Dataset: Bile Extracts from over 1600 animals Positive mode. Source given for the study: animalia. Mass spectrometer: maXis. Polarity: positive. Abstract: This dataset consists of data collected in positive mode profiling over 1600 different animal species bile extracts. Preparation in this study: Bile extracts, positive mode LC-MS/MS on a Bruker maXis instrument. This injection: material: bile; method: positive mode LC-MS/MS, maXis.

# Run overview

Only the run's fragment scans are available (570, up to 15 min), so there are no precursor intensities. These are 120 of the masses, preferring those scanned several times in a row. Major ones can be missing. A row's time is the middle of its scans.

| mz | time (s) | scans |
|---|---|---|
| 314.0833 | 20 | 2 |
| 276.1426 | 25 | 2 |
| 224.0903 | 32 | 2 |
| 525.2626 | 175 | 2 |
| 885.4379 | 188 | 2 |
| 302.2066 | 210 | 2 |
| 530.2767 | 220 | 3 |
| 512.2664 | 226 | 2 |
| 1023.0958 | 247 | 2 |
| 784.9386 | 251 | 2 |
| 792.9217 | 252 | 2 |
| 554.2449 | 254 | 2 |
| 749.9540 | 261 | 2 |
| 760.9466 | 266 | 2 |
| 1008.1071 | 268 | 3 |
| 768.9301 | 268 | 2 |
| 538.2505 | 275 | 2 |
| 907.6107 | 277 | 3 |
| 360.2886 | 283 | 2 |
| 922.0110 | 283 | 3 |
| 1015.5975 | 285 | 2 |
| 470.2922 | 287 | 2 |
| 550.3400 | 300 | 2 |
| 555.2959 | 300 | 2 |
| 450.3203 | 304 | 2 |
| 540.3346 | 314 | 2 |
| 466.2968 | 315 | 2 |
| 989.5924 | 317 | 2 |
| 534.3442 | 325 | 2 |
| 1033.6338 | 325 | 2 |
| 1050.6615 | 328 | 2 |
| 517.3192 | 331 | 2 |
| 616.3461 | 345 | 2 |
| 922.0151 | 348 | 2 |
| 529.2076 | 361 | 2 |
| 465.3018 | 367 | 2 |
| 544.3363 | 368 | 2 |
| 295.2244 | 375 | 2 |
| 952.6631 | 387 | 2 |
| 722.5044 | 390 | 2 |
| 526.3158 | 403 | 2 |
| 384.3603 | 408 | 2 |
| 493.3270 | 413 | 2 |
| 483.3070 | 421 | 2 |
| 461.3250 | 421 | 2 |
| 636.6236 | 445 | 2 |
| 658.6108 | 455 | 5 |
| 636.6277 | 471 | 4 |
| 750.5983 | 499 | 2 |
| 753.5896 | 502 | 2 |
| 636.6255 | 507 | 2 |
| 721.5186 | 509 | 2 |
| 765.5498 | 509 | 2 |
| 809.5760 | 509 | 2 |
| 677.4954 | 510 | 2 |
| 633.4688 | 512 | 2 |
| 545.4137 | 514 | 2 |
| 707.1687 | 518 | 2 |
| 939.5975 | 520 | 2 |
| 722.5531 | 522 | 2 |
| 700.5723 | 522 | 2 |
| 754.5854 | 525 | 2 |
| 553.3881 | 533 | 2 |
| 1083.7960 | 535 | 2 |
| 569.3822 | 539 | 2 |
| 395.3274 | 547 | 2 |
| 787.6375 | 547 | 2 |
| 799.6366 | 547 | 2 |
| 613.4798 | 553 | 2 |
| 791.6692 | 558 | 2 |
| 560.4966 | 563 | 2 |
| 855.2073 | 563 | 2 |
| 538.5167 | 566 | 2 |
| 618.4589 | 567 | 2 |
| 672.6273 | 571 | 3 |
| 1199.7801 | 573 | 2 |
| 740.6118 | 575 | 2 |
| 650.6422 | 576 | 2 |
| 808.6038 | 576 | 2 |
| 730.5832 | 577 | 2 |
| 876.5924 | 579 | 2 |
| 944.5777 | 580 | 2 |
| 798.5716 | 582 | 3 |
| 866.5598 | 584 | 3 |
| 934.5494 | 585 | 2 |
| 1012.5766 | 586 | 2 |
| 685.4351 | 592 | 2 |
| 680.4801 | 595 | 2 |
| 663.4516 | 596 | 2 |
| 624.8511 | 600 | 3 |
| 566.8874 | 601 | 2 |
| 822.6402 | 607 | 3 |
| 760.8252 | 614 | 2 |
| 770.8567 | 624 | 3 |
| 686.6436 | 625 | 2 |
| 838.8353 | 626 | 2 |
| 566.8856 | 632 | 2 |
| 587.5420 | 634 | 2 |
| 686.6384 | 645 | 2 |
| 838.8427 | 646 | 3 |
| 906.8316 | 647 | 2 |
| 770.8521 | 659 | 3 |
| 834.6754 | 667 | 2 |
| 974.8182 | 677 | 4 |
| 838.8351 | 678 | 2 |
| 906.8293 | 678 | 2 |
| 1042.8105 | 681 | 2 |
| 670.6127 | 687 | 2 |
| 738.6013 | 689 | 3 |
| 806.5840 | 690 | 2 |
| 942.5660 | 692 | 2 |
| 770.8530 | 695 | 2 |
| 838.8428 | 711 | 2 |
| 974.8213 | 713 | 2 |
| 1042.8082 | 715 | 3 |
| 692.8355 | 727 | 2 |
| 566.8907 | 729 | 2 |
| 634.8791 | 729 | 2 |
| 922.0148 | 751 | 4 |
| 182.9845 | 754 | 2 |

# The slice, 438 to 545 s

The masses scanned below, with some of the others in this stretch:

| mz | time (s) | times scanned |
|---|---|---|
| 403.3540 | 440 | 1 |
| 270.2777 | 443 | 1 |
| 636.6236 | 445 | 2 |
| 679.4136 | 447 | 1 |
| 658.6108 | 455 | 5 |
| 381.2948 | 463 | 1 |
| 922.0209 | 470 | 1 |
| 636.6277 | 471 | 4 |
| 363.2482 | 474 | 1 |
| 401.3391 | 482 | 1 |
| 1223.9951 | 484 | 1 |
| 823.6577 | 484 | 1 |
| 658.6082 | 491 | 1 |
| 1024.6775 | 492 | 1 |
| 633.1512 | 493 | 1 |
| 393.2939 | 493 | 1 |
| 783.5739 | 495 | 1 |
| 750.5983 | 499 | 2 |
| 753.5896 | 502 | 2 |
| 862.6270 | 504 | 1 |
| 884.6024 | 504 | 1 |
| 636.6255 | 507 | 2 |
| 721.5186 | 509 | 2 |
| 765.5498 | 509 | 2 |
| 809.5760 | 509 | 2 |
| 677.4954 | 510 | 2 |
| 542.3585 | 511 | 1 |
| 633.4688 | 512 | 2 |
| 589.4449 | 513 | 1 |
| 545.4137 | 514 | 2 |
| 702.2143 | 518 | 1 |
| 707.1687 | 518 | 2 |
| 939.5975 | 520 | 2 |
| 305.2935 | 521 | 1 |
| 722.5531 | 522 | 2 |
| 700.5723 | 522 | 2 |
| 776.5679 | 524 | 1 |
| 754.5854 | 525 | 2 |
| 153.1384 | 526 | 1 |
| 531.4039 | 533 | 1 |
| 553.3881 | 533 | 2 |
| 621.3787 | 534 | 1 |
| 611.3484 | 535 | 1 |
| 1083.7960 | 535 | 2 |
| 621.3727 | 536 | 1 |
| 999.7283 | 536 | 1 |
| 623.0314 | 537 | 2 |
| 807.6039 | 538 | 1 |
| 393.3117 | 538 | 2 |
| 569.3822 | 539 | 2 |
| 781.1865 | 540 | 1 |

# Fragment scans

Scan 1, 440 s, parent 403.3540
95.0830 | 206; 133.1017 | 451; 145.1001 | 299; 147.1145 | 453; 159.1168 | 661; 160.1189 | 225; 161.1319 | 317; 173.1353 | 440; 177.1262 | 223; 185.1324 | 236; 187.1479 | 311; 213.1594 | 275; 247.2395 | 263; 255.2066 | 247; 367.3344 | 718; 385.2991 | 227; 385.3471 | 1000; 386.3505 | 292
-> Ion formula C27H47O2+; adduct and structure open. Estimated probability 1.00.
Fragment ions: 133.1017 = C10H13+; 145.1001 = C11H13+; 159.1168 = C12H15+; 161.1319 = C12H17+; 177.1262 = C12H17O+; 185.1324 = C14H17+; 187.1479 = C14H19+; 247.2395 = C18H31+; 367.3344 = C27H43+ (loss of 2 H2O); 385.3471 = C27H45O+ (loss of H2O)

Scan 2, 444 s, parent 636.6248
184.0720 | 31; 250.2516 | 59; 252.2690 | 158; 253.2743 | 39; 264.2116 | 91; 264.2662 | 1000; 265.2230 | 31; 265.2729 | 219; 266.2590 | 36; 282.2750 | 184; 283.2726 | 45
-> Lipid: Cer 18:1;O2/23:0 (C41H81NO3, [M+H]+).
Fragment ions: 250.2516 = C17H32N+; 252.2690 = C17H34N+; 264.2662 = C18H34N+

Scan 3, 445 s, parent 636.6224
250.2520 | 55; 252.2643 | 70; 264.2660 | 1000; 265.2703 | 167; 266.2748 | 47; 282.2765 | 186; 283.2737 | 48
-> Likely formula C41H81NO3 ([M+H]+, ion C41H82NO3+). This scan alone may not settle the call. Estimated probability 0.93.
Fragment ions: 250.2520 = C17H32N+; 264.2660 = C18H34N+; 282.2765 = C18H36NO+

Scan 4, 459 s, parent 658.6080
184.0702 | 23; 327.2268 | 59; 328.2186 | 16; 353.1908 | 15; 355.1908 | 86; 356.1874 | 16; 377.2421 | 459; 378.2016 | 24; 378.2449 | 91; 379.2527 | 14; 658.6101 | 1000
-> Tentative composition C41H81NNaO3+. This ion alone may not settle the call.

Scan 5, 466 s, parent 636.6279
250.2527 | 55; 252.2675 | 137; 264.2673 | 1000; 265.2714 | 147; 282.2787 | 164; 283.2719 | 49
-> [M+H]+ of Cer 18:1;O2/23:0, C41H81NO3 (rule-based lipid annotation). Double-bond positions are not determined.
Fragment ions: 250.2527 = C17H32N+; 252.2675 = C17H34N+; 264.2673 = C18H34N+; 282.2787 = C18H36NO+

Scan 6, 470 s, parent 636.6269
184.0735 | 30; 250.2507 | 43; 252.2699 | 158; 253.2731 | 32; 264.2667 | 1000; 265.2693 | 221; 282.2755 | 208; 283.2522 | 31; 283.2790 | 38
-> Cer 18:1;O2/23:0, C41H81NO3, [M+H]+; ceramide by its class-specific fragments.
Fragment ions: 250.2507 = C17H32N+; 252.2699 = C17H34N+; 264.2667 = C18H34N+; 282.2755 = C18H36NO+

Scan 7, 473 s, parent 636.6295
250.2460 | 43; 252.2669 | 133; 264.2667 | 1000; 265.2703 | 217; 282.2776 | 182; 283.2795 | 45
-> ceramide; Cer 18:1;O2/23:0; C41H81NO3; [M+H]+. Double-bond positions are not determined.
Fragment ions: 252.2669 = C17H34N+; 264.2667 = C18H34N+; 282.2776 = C18H36NO+

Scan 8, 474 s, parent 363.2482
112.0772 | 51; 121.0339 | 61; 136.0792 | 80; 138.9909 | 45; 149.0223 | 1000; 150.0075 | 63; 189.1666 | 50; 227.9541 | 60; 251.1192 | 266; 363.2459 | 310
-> Tentative composition C20H36NaO4+. This scan alone may not settle the call.

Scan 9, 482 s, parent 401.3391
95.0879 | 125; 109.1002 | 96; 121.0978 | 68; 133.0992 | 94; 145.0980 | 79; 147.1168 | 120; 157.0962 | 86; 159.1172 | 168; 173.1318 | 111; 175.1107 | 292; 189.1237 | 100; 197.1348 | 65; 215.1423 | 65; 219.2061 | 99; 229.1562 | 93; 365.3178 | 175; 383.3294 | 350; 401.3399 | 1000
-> Ion formula C27H45O2+; adduct and structure open. Estimated probability 1.00.
Fragment ions: 109.1002 = C8H13+; 133.0992 = C10H13+; 147.1168 = C11H15+; 159.1172 = C12H15+; 173.1318 = C13H17+; 175.1107 = C12H15O+; 215.1423 = C15H19O+; 229.1562 = C16H21O+; 365.3178 = C27H41+ (loss of 2 H2O); 383.3294 = C27H43O+ (loss of H2O); 401.3399 = precursor
Candidates for C27H44O2 [M+H]+, with the chance of each: alfacalcidol, C=C1C(=CC=C2CCCC3(C)C2CCC3C(C)CCCC(C)C)CC(O)CC1O: 0.27; 7-Oxocholesterol, CC(C)CCCC(C)C1CCC2C3C(=O)C=C4CC(O)CCC4(C)C3CCC12C: 0.11; Calcidiol, C=C1CCC(O)CC1=CC=C1CCCC2(C)C1CCC2C(C)CCCC(C)(C)O: 0.06; CC(C)CCCC(C)C1CCC2C3C(=O)C=C4CCCC(O)C4(C)C3CCC12C: 0.03; not listed: 0.53

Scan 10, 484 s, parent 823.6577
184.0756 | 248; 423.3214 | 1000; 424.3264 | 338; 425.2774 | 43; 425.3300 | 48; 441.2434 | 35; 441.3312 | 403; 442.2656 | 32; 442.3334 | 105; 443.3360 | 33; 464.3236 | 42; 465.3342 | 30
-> Ion formula C54H88NaO4+; adduct and structure open. Estimated probability 0.94.
Fragment ions: 425.2774 = C29H38NaO+

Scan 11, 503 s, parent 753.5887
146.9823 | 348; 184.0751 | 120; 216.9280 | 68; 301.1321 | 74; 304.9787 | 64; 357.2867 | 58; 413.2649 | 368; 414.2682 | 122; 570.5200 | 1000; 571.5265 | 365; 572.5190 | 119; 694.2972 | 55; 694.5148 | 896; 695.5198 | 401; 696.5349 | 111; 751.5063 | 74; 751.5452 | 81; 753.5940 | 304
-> Probably SM 36:1;O2, C41H83N2O6P, as [M+Na]+. This scan alone may not settle the call. Estimated probability 0.73.
Fragment ions: 184.0751 = C12H10NO+; 694.5148 = C38H74NNaO6P+ (loss of C3H9N); 696.5349 = C38H76NNaO6P+ (loss of C3H7N); 753.5940 = precursor

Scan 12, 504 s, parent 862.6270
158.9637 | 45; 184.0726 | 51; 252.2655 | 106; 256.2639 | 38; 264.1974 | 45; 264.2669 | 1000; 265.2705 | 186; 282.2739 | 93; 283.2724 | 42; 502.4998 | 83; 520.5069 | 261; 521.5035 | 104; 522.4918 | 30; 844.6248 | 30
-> Level 3: C46H87NO13 | [M+H]+ | Hex2Cer 18:1;O2/16:0 or isomer.
Fragment ions: 252.2655 = C17H34N+; 256.2639 = C16H34NO+; 264.2669 = C18H34N+; 502.4998 = C34H64NO+; 520.5069 = C34H66NO2+

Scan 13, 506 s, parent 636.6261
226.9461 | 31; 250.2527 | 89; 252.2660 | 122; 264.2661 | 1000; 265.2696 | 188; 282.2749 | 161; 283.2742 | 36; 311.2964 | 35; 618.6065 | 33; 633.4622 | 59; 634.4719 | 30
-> The fragments point to ceramide: Cer 18:1;O2/23:0, C41H81NO3, [M+H]+.
Fragment ions: 250.2527 = C17H32N+; 252.2660 = C17H34N+; 264.2661 = C18H34N+

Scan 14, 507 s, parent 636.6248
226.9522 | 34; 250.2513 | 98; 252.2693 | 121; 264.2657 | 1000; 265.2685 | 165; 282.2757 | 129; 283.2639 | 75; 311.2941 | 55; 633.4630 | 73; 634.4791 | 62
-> Lipid: Cer 18:1;O2/23:0 (C41H81NO3, [M+H]+).
Fragment ions: 250.2513 = C17H32N+; 252.2693 = C17H34N+; 264.2657 = C18H34N+; 282.2757 = C18H36NO+; 283.2639 = C18H35O2+; 311.2941 = C20H39O2+

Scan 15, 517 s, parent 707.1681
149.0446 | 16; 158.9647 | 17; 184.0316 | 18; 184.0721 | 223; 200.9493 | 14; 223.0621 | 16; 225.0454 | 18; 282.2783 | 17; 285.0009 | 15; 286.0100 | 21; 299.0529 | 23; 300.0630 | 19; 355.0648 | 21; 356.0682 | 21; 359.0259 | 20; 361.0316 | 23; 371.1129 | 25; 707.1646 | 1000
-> Likely siloxane background ion. This scan alone may not settle the call. Estimated probability 0.93.

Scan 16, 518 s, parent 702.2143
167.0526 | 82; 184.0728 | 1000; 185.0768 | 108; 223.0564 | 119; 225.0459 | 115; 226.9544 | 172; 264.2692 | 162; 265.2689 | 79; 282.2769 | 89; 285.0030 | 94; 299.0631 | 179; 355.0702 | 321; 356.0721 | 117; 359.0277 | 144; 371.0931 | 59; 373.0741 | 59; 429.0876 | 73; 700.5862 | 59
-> Likely siloxane background ion. This scan alone may not settle the call. Estimated probability 0.91.

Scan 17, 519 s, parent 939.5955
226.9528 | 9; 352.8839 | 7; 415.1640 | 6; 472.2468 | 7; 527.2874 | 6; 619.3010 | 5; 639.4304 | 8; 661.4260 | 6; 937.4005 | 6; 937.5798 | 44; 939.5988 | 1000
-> Tentative composition C49H89NaO13P+. This scan alone may not settle the call.

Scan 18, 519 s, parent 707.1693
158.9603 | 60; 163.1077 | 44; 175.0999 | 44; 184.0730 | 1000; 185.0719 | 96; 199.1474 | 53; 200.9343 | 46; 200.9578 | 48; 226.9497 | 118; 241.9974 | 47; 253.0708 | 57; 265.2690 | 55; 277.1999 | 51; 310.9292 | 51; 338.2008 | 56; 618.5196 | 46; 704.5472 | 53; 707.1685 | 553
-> Likely siloxane background ion. This scan alone may not settle the call. Estimated probability 0.93.

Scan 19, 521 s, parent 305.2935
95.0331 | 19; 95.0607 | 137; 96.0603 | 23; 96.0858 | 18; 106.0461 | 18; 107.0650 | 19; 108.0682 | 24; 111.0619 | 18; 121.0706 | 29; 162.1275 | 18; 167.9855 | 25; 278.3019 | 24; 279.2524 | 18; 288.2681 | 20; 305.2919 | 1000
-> Ion formula C20H37N2+; adduct and structure open. This scan alone may not settle the call.

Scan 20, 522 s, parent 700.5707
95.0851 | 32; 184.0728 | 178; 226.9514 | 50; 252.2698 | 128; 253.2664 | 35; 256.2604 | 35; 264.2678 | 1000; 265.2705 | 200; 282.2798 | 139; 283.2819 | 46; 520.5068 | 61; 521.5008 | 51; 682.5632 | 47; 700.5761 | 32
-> [M+H]+ of HexCer 18:1;O2/16:0, C40H77NO8 (rule-based lipid annotation).
Fragment ions: 252.2698 = C17H34N+; 264.2678 = C18H34N+; 282.2798 = C18H36NO+; 520.5068 = C34H66NO2+; 682.5632 = C40H76NO7+ (loss of H2O); 700.5761 = precursor

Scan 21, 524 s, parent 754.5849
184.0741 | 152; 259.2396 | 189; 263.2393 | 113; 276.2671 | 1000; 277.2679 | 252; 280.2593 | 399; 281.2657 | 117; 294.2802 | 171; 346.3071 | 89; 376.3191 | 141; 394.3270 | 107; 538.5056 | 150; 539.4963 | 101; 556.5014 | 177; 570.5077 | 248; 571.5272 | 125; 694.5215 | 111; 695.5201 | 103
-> Likely formula C43H79NO9 ([M+H]+, ion C43H80NO9+). Estimated probability 0.94.
Fragment ions: 259.2396 = C19H31+; 263.2393 = C18H31O+; 276.2671 = C19H34N+; 294.2802 = C19H36NO+; 376.3191 = C24H42NO2+; 394.3270 = C24H44NO3+; 539.4963 = C34H67O4+; 570.5077 = C34H68NO5+; 694.5215 = C40H72NO8+ (loss of C3H8O)

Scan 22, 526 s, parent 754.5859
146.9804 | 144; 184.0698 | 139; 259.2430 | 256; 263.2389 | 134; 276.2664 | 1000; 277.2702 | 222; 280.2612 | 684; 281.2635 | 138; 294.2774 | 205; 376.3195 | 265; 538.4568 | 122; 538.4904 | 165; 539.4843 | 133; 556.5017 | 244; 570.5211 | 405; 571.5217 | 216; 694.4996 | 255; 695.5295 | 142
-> Tentatively the lipid HexCer 37:3;O3 (C43H79NO9, [M+H]+). Estimated probability 0.59.
Fragment ions: 259.2430 = C19H31+; 263.2389 = C18H31O+; 276.2664 = C19H34N+; 280.2612 = C18H34NO+; 294.2774 = C19H36NO+; 376.3195 = C24H42NO2+; 556.5017 = C37H66NO2+; 570.5211 = C38H68NO2+

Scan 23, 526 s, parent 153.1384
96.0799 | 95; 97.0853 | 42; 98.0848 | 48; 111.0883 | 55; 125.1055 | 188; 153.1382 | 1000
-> Ion formula C9H17N2+; adduct and structure open. Estimated probability 1.00.
Fragment ions: 96.0799 = C6H10N+ (loss of C3H7N); 125.1055 = C7H13N2+ (loss of C2H4); 153.1382 = precursor

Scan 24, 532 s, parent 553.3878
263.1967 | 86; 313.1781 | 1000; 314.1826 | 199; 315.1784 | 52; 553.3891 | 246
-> Likely formula C30H58O5S ([M+Na]+, ion C30H58NaO5S+). Estimated probability 0.70.
Fragment ions: 263.1967 = C15H28NaO2+; 313.1781 = C15H30NaO3S+; 553.3891 = precursor
Candidates for C30H58O5S [M+Na]+, with the chance of each: Didodecyl 3,3'-sulphinylbispropionate, CCCCCCCCCCCCOC(=O)CC[S+]([O-])CCC(=O)OCCCCCCCCCCCC: 0.37; not listed: 0.63

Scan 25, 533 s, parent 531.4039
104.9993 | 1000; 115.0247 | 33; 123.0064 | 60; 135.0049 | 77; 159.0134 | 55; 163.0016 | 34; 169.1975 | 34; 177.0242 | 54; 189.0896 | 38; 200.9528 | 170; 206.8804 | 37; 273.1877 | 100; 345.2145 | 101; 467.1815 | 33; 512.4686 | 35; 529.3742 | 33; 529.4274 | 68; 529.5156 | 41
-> Appears at about the same time as scan 24, and together they fit one molecule, C30H58O5S, as [M+Na]+ there and [M+H]+ here. That would make the ion C30H59O5S+.
Fragment ions: 104.9993 = C3H5O2S+; 273.1877 = C15H29O2S+

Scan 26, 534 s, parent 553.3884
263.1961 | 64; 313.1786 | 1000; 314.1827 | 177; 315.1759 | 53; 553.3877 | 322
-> Likely formula C30H58O5S ([M+Na]+, ion C30H58NaO5S+). Estimated probability 0.71.
Fragment ions: 263.1961 = C15H28NaO2+; 313.1786 = C15H30NaO3S+; 553.3877 = precursor
Candidates for C30H58O5S [M+Na]+, with the chance of each: Didodecyl 3,3'-sulphinylbispropionate, CCCCCCCCCCCCOC(=O)CC[S+]([O-])CCC(=O)OCCCCCCCCCCCC: 0.37; not listed: 0.63

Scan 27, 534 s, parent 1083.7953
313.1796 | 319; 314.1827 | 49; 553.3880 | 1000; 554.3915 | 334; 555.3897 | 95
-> Tentative composition C60H116NaO10S2+. This ion alone may not settle the call. Much of the strong signal is not assigned to this ion.

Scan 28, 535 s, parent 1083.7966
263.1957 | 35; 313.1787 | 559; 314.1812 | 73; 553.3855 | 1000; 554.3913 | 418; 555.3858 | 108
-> Tentative composition C60H116NaO10S2+. This ion alone may not settle the call. Much of the strong signal is not assigned to this ion.

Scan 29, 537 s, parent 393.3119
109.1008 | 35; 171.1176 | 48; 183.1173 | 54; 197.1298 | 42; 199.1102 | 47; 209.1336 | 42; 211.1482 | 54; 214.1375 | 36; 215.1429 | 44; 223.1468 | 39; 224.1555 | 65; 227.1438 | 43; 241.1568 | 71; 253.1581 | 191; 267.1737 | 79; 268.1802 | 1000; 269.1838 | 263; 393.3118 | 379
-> Tentative formulas, best first: C28H41O+, score 0.64. Under C28H41O+: peaks explained: 267.1737 C19H23O+, 253.1581 C18H21O+, 241.1568 C17H21O+, 227.1438 C16H19O+, 215.1429 C15H19O+, 211.1482 C16H19+, 209.1336 C16H17+, 199.1102 C14H15O+, 197.1298 C15H17+, 183.1173 C14H15+, 171.1176 C13H15+.

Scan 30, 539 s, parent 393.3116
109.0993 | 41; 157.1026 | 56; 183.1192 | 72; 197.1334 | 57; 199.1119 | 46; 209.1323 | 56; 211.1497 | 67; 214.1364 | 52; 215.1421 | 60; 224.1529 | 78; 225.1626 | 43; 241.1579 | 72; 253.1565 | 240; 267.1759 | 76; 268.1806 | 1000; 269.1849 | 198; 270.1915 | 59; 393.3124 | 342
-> Tentative formulas, best first: C28H41O+, score 0.53; C23H41N2O3+, score 0.08. Under C28H41O+: assigned ions: 267.1759 C19H23O+, 253.1565 C18H21O+, 241.1579 C17H21O+, 225.1626 C17H21+, 215.1421 C15H19O+, 211.1497 C16H19+, 209.1323 C16H17+, 199.1119 C14H15O+, 197.1334 C15H17+, 157.1026 C12H13+, 109.0993 C8H13+.

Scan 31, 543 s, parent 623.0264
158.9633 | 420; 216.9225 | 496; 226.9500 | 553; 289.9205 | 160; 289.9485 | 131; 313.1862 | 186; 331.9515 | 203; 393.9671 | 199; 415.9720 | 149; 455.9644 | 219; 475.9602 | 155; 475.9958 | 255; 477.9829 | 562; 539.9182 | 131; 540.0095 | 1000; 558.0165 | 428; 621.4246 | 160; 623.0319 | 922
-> Likely inorganic or metal-containing ion. This scan alone may not settle the call. Estimated probability 0.78.

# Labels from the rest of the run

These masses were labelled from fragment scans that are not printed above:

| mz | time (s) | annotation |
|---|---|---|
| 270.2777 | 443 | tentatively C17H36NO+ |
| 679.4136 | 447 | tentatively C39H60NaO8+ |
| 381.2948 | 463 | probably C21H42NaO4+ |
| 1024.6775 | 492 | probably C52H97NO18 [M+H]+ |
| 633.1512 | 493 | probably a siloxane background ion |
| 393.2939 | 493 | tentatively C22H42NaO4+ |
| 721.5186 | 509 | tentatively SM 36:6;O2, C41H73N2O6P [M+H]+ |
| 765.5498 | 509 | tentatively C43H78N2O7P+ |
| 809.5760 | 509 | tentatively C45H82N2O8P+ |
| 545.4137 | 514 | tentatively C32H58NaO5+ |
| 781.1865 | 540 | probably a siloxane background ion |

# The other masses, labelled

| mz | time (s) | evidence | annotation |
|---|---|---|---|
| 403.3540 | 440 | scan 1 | C27H47O2+ |
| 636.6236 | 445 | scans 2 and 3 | Cer 18:1;O2/23:0, C41H81NO3 [M+H]+ |
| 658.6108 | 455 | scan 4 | tentatively C41H81NNaO3+ |
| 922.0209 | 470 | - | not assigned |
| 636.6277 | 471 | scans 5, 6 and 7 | Cer 18:1;O2/23:0, C41H81NO3 [M+H]+ |
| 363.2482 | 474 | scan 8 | tentatively C20H36NaO4+ |
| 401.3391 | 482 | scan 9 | C27H45O2+ |
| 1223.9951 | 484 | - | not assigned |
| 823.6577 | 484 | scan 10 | C54H88NaO4+ |
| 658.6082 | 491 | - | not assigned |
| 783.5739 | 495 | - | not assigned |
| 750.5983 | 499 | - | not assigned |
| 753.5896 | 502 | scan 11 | likely SM 36:1;O2, C41H83N2O6P [M+Na]+ |
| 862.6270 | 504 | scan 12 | tentatively Hex2Cer 18:1;O2/16:0 or an isomer, C46H87NO13 [M+H]+ |
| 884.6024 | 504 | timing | probably [M+Na]+ of the molecule that gives 862.6270 (tentatively Hex2Cer 18:1;O2/16:0 or an isomer) |
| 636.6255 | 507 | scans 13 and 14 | Cer 18:1;O2/23:0, C41H81NO3 [M+H]+ |
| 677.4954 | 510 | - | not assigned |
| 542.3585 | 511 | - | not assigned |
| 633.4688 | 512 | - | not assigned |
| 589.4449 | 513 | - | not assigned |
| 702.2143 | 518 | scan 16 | probably a siloxane background ion |
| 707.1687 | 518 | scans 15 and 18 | probably a siloxane background ion |
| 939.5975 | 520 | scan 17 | tentatively C49H89NaO13P+ |
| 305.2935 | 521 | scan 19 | probably C20H37N2+ |
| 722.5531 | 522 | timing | probably [M+Na]+ of the molecule that gives 700.5723 (HexCer 18:1;O2/16:0) |
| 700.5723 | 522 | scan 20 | HexCer 18:1;O2/16:0, C40H77NO8 [M+H]+ |
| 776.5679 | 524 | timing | probably [M+Na]+ of the molecule that gives 754.5854 (tentatively HexCer 37:3;O3) |
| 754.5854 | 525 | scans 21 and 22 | tentatively HexCer 37:3;O3, C43H79NO9 [M+H]+ |
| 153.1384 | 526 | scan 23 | C9H17N2+ |
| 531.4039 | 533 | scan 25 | probably C30H58O5S [M+H]+ |
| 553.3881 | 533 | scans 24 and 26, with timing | probably [M+Na]+ of the molecule that gives 531.4039 (C30H58O5S) |
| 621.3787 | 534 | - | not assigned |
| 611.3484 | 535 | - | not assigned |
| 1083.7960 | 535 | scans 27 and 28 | tentatively C60H116NaO10S2+ (the spectrum may be mixed) |
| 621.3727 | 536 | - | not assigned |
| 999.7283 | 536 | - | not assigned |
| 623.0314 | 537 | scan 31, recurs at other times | probably an inorganic or metal-containing ion (perhaps background, or a peak's tail) |
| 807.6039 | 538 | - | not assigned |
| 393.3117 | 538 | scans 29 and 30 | not assigned |
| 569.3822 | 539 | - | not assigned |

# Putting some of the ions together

- At 504 s, 2 masses probably come from one molecule, tentatively Hex2Cer 18:1;O2/16:0 or an isomer (C46H87NO13): 862.6270 [M+H]+ and 884.6024 [M+Na]+.
- At 522 s, 2 masses probably come from one molecule, HexCer 18:1;O2/16:0 (C40H77NO8): 700.5723 [M+H]+ and 722.5531 [M+Na]+.
- At 525 s, 2 masses probably come from one molecule, tentatively HexCer 37:3;O3 (C43H79NO9): 754.5854 [M+H]+ and 776.5679 [M+Na]+.
- At 533 s, 2 masses probably come from one molecule, C30H58O5S: 531.4039 [M+H]+ and 553.3881 [M+Na]+.